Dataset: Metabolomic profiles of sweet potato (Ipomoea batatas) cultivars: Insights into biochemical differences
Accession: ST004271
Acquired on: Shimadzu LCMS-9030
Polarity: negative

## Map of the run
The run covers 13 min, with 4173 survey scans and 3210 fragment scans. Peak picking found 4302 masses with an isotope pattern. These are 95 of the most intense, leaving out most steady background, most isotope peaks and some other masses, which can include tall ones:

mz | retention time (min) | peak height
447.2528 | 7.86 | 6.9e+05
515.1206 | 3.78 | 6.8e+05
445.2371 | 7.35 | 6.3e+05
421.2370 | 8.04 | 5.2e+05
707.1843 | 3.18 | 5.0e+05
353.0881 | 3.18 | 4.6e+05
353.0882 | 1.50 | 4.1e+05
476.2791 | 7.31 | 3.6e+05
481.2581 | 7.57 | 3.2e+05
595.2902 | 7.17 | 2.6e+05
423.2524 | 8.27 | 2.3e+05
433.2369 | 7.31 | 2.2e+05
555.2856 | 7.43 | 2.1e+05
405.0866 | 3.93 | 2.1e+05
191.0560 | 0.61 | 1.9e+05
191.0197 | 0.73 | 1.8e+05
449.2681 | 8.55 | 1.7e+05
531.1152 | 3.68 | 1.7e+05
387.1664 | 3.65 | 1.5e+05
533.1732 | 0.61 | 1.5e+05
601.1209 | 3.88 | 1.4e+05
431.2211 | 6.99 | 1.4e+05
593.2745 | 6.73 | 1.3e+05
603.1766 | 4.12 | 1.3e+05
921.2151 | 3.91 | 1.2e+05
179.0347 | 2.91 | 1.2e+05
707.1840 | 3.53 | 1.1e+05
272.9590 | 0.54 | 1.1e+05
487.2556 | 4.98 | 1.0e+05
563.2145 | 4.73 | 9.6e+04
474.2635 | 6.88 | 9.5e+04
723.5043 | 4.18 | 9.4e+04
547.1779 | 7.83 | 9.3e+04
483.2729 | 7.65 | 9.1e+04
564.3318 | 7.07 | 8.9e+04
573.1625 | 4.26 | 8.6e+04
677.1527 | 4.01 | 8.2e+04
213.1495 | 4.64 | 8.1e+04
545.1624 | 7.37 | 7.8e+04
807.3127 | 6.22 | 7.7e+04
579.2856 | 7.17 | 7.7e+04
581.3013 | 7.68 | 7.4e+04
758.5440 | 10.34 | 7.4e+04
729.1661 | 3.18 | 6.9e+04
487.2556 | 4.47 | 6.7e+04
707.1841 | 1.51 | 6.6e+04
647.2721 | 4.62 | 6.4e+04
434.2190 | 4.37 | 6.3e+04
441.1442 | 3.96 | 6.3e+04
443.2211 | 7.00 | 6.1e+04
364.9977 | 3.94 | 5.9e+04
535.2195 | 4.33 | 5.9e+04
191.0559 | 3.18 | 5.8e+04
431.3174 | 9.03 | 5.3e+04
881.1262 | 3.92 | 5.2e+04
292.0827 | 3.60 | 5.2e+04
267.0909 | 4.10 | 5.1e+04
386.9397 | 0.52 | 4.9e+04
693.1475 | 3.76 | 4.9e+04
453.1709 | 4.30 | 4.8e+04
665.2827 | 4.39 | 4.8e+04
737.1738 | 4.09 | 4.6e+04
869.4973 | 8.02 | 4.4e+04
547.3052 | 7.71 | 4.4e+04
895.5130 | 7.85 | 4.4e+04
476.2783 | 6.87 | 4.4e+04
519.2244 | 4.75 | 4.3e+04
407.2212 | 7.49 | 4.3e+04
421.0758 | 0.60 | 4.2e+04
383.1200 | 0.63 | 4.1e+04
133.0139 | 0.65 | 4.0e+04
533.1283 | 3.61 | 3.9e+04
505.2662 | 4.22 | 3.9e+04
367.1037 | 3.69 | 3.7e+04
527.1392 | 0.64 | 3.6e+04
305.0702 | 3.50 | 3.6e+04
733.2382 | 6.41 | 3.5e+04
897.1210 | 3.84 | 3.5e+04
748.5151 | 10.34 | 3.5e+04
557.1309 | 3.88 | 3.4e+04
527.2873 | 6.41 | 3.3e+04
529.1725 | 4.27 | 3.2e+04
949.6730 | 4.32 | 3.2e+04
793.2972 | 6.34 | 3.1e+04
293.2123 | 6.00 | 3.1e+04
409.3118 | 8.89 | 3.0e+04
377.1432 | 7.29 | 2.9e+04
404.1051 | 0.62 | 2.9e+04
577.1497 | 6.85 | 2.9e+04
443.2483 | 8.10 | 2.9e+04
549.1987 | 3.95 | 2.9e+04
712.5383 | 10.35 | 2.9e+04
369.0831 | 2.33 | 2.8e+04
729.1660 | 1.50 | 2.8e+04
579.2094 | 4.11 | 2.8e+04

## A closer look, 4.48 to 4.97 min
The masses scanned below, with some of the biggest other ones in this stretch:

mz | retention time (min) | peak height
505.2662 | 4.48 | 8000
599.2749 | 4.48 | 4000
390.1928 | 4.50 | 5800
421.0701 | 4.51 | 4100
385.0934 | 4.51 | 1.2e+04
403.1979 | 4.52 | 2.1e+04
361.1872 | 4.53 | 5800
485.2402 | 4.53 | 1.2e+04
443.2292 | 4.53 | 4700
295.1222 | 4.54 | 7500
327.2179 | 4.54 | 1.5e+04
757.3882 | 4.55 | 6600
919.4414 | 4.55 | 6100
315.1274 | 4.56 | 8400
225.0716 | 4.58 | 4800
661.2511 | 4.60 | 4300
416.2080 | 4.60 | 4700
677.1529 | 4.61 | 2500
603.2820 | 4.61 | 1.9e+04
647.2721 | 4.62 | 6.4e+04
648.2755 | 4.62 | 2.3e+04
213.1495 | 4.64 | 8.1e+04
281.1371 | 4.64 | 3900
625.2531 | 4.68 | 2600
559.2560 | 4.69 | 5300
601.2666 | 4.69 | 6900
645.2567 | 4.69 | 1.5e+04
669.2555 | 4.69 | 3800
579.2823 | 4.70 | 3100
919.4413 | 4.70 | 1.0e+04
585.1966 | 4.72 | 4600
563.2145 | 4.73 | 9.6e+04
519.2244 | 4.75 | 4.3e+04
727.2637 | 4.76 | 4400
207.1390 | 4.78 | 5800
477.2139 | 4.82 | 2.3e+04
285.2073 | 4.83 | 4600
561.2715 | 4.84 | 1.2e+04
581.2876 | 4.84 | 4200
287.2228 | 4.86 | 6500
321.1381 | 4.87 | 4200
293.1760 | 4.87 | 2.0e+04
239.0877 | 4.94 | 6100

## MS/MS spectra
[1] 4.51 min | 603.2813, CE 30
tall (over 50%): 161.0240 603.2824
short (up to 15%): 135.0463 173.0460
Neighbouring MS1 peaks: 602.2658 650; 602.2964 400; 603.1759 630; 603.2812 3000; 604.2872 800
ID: Best ion formula, uncertain: C32H43O11-. Another ion of the same compound would help confirm this. Estimated probability 0.86.
Peaks: 161.0240: C9H5O3-; 173.0460: C7H9O5-; 603.2824: precursor

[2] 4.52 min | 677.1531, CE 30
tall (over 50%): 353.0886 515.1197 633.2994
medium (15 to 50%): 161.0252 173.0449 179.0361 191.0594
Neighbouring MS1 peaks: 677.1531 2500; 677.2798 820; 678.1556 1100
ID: Likely 3,4,5-tricaffeoylquinic acid, O=C(C=Cc1ccc(O)c(O)c1)OC1CC(O)(C(=O)O)CC(OC(=O)C=Cc2ccc(O)c(O)c2)C1OC(=O)C=Cc1ccc(O)c(O)c1 or a close isomer (C34H30O15, [M-H]-). Estimated probability 0.89. Likely class: Organooxygen compounds.
Candidates for C34H30O15 [M-H]-, with the chance of each: 3,4,5-tricaffeoylquinic acid, O=C(C=Cc1ccc(O)c(O)c1)OC1CC(O)(C(=O)O)CC(OC(=O)C=Cc2ccc(O)c(O)c2)C1OC(=O)C=Cc1ccc(O)c(O)c1 (41%); 1,3,5-Tricaffeoylquinic acid, O=C(C=Cc1ccc(O)c(O)c1)OC1CC(OC(=O)C=Cc2ccc(O)c(O)c2)(C(=O)O)CC(OC(=O)C=Cc2ccc(O)c(O)c2)C1O (10%); O=C(C=Cc1ccc(O)c(O)c1)OC1CC(OC(=O)C=Cc2ccc(O)c(O)c2)(C(=O)O)CC(O)C1OC(=O)C=Cc1ccc(O)c(O)c1 (5%); O=C(C=Cc1ccc(O)c(O)c1)OC1CCC(O)(C(=O)O)C(OC(=O)C=Cc2ccc(O)c(O)c2)C1OC(=O)C=Cc1ccc(O)c(O)c1 (5%); O=C(C=Cc1ccc(O)c(O)c1)OC(=O)C1(O)CC(OC(=O)C=Cc2ccc(O)c(O)c2)C(O)C(OC(=O)C=Cc2ccc(O)c(O)c2)C1 (4%); not listed (35%)
Peaks: 161.0252: C9H5O3-; 173.0449: C7H9O5-; 353.0886: C16H17O9-; 515.1197: C25H23O12-

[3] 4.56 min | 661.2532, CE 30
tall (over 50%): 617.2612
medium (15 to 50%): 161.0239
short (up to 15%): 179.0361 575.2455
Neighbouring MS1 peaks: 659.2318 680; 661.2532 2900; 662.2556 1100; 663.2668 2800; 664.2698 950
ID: Best ion formula, uncertain: C33H41O14-. Estimated probability 0.81.
Peaks: 161.0239: C9H5O3-; 575.2455: C30H39O11- loss of C3H2O3; 617.2612: C32H41O12- loss of CO2

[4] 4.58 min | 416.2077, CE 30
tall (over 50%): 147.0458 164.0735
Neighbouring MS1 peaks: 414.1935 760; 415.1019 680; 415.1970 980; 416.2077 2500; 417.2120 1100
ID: Best ion formula, uncertain: C23H30NO6-. This scan alone may not settle the call. Some main peaks are unassigned, so the spectrum may be mixed.

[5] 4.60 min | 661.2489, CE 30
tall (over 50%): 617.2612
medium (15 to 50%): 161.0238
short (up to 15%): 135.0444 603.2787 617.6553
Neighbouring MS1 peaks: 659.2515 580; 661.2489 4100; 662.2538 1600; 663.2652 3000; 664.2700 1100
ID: Best ion formula, uncertain: C33H41O14-. Estimated probability 0.78.
Peaks: 135.0444: C8H7O2-; 161.0238: C9H5O3-; 617.2612: C32H41O12- loss of CO2

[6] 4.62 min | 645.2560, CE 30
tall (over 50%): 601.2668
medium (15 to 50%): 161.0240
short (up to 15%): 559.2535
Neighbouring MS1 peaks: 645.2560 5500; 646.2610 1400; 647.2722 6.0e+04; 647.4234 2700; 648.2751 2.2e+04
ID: Best ion formula, uncertain: C33H41O13-. Estimated probability 0.67.
Peaks: 161.0240: C9H5O3-; 559.2535: C30H39O10- loss of C3H2O3; 601.2668: C32H41O11- loss of CO2

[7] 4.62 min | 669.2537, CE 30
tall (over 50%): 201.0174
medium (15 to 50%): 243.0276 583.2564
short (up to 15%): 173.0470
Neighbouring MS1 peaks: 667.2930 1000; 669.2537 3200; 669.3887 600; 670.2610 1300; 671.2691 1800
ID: Best ion formula, uncertain: C33H42NaO13-. Another ion of the same compound would help confirm this. Estimated probability 0.80.
Peaks: 201.0174: C9H6NaO4-; 243.0276: C11H8NaO5-; 583.2564: C32H39O10- loss of CH3NaO3

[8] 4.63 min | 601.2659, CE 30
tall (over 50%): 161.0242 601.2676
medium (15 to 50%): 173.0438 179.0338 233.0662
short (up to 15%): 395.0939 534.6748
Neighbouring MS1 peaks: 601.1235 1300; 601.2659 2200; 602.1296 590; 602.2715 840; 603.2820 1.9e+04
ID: Comes out with scan 6, which has this ion among its fragments, so it may be a piece broken off in the ion source. From this scan alone: Best ion formula, uncertain: C32H41O11-. Another ion of the same compound would help confirm this. Estimated probability 0.80.
Peaks: 161.0242: C9H5O3-; 179.0338: C9H7O4-; 233.0662: C9H13O7-; 601.2676: precursor

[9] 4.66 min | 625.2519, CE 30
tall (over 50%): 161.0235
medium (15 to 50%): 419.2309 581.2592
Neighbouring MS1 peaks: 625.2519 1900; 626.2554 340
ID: Best ion formula, uncertain: C30H41O14-. Estimated probability 0.53.
Peaks: 161.0235: C9H5O3-; 581.2592: C29H41O12- loss of CO2

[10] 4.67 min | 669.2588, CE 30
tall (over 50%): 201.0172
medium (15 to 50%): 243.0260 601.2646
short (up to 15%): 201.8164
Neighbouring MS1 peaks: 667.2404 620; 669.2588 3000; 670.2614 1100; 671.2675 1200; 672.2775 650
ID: Best ion formula, uncertain: C33H42NaO13-. Another ion of the same compound would help confirm this. Estimated probability 0.54.
Peaks: 201.0172: C9H6NaO4-; 243.0260: C11H8NaO5-

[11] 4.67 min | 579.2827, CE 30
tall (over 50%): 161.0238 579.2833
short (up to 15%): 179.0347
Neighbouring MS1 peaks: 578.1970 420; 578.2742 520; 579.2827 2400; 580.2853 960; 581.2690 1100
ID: Best ion formula, uncertain: C30H43O11-. Estimated probability 0.81.
Candidates for C30H44O11 [M-H]-, with the chance of each: CC(C)C1(O)CCC2(C)C(OC3OC(COC(=O)C=Cc4ccc(O)c(O)c4)C(O)C(O)C3O)CCC(C)(O)C2C1 (13%); not listed (87%)
Peaks: 161.0238: C9H5O3-; 179.0347: C9H7O4-; 579.2833: precursor

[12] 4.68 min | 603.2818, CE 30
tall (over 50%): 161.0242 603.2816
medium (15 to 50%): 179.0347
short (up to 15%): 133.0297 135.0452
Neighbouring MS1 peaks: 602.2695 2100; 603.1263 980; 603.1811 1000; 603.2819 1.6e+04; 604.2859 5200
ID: Best ion formula, uncertain: C32H43O11-. Estimated probability 0.68.
Peaks: 133.0297: C8H5O2-; 135.0452: C8H7O2-; 161.0242: C9H5O3-; 179.0347: C9H7O4-; 603.2816: precursor

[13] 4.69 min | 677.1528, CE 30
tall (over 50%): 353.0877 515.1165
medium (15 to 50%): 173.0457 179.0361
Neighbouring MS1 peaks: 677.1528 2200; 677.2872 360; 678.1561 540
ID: [M-H]- of C34H30O15; best candidate, uncertain: 3,4,5-tricaffeoylquinic acid, O=C(C=Cc1ccc(O)c(O)c1)OC1CC(O)(C(=O)O)CC(OC(=O)C=Cc2ccc(O)c(O)c2)C1OC(=O)C=Cc1ccc(O)c(O)c1. Estimated probability 0.50. Likely class: Organooxygen compounds.
Candidates for C34H30O15 [M-H]-, with the chance of each: 3,4,5-tricaffeoylquinic acid, O=C(C=Cc1ccc(O)c(O)c1)OC1CC(O)(C(=O)O)CC(OC(=O)C=Cc2ccc(O)c(O)c2)C1OC(=O)C=Cc1ccc(O)c(O)c1 (50%); 1,3,5-Tricaffeoylquinic acid, O=C(C=Cc1ccc(O)c(O)c1)OC1CC(OC(=O)C=Cc2ccc(O)c(O)c2)(C(=O)O)CC(OC(=O)C=Cc2ccc(O)c(O)c2)C1O (9%); O=C(C=Cc1ccc(O)c(O)c1)OC1CCC(O)(C(=O)O)C(OC(=O)C=Cc2ccc(O)c(O)c2)C1OC(=O)C=Cc1ccc(O)c(O)c1 (7%); O=C(C=Cc1ccc(O)c(O)c1)Oc1ccc(C=CC(=O)OC2CC(O)(C(=O)O)CC(O)C2OC(=O)C=Cc2ccc(O)c(O)c2)cc1O (in silico) (4%); not listed (30%)
Peaks: 173.0457: C7H9O5-; 353.0877: C16H17O9-; 515.1165: C25H23O12-

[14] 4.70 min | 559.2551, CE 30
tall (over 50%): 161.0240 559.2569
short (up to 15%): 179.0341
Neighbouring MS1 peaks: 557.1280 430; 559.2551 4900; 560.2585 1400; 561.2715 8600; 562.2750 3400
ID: Best ion formula, uncertain: C30H39O10-. Estimated probability 0.84.
Peaks: 161.0240: C9H5O3-; 179.0341: C9H7O4-; 559.2569: precursor

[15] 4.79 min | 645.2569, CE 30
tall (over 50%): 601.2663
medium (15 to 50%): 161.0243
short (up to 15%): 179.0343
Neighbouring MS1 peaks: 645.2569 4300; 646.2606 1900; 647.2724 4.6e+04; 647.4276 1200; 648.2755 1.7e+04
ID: Best ion formula, uncertain: C33H41O13-. Estimated probability 0.67.
Peaks: 161.0243: C9H5O3-; 179.0343: C9H7O4-; 601.2663: C32H41O11- loss of CO2

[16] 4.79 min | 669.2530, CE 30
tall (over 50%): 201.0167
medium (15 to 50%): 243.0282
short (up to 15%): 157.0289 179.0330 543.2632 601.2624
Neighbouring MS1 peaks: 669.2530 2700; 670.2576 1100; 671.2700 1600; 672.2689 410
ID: C33H42NaO13-; most likely C33H44O13 as [M+Na-2H]-. No structure assigned. Another ion of the same compound would help confirm this. Estimated probability 0.90.
Peaks: 179.0330: C7H8NaO4-; 201.0167: C9H6NaO4-

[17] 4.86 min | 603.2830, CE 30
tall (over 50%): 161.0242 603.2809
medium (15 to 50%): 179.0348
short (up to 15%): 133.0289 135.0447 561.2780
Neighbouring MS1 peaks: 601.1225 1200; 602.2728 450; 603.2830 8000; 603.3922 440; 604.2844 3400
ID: Best ion formula, uncertain: C32H43O11-. Estimated probability 0.68.
Peaks: 133.0289: C8H5O2-; 135.0447: C8H7O2-; 161.0242: C9H5O3-; 179.0348: C9H7O4-; 603.2809: precursor

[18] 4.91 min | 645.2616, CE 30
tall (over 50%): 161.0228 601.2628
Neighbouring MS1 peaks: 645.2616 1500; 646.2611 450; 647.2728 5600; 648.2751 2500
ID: Best ion formula, uncertain: C33H41O13-. Estimated probability 0.67.
Peaks: 601.2628: C32H41O11- loss of CO2

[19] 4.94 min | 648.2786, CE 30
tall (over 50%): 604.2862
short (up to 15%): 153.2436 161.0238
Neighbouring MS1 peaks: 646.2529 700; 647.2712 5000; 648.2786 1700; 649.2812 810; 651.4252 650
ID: Best ion formula, uncertain: C33H43O13-. What was isolated is the M+1 isotope of that ion.

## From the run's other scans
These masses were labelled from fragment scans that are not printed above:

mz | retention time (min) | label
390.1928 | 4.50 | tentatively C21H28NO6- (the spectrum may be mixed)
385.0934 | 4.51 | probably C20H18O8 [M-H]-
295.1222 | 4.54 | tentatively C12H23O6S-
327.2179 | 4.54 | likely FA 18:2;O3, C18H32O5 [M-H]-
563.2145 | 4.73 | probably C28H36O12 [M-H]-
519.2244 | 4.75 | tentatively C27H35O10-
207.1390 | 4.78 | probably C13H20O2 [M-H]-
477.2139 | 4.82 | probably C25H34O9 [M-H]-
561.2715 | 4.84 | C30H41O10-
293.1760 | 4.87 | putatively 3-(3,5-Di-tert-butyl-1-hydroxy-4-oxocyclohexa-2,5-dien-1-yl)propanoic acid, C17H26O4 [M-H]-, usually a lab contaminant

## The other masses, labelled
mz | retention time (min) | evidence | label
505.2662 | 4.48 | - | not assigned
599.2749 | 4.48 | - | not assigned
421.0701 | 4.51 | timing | probably [M+Cl]- of the molecule that gives 385.0934 (C20H18O8)
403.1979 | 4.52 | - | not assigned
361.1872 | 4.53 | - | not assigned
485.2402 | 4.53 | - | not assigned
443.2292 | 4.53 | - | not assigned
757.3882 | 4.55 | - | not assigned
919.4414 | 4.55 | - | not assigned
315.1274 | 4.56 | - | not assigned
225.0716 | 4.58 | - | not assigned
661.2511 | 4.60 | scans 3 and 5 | tentatively C33H41O14-
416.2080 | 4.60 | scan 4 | tentatively C23H30NO6- (the spectrum may be mixed)
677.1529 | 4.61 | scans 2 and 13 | likely 3,4,5-tricaffeoylquinic acid or an isomer, C34H30O15 [M-H]-
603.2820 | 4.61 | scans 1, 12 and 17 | tentatively C32H43O11-
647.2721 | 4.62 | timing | probably [M-H]- of the molecule that gives 669.2555 (C33H44O13)
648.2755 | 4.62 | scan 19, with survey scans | probably an isotope peak of 647.2721
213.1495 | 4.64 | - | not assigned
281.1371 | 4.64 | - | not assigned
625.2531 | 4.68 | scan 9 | tentatively C30H41O14-
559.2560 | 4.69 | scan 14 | tentatively C30H39O10-
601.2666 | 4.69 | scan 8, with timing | C32H41O11-, probably an in-source fragment of the molecule that gives 645.2567 (tentatively C33H41O13-)
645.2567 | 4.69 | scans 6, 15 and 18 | tentatively C33H41O13-
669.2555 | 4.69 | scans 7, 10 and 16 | probably C33H44O13 [M+Na-2H]-
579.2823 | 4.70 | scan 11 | tentatively C30H43O11-
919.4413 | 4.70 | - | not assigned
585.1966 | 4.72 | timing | probably [M+Na-2H]- of the molecule that gives 563.2145 (C28H36O12)
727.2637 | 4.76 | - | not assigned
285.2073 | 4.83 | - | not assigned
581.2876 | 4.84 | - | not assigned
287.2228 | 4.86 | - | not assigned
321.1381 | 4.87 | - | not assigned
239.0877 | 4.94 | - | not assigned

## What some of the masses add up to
- At 4.51 min, 2 masses probably come from one molecule, C20H18O8: 385.0934 [M-H]- and 421.0701 [M+Cl]-.
- At 4.69 min, 2 masses probably come from one molecule, C33H44O13: 669.2555 [M+Na-2H]- and 647.2721 [M-H]-.
- At 4.73 min, 2 masses probably come from one molecule, C28H36O12: 563.2145 [M-H]- and 585.1966 [M+Na-2H]-.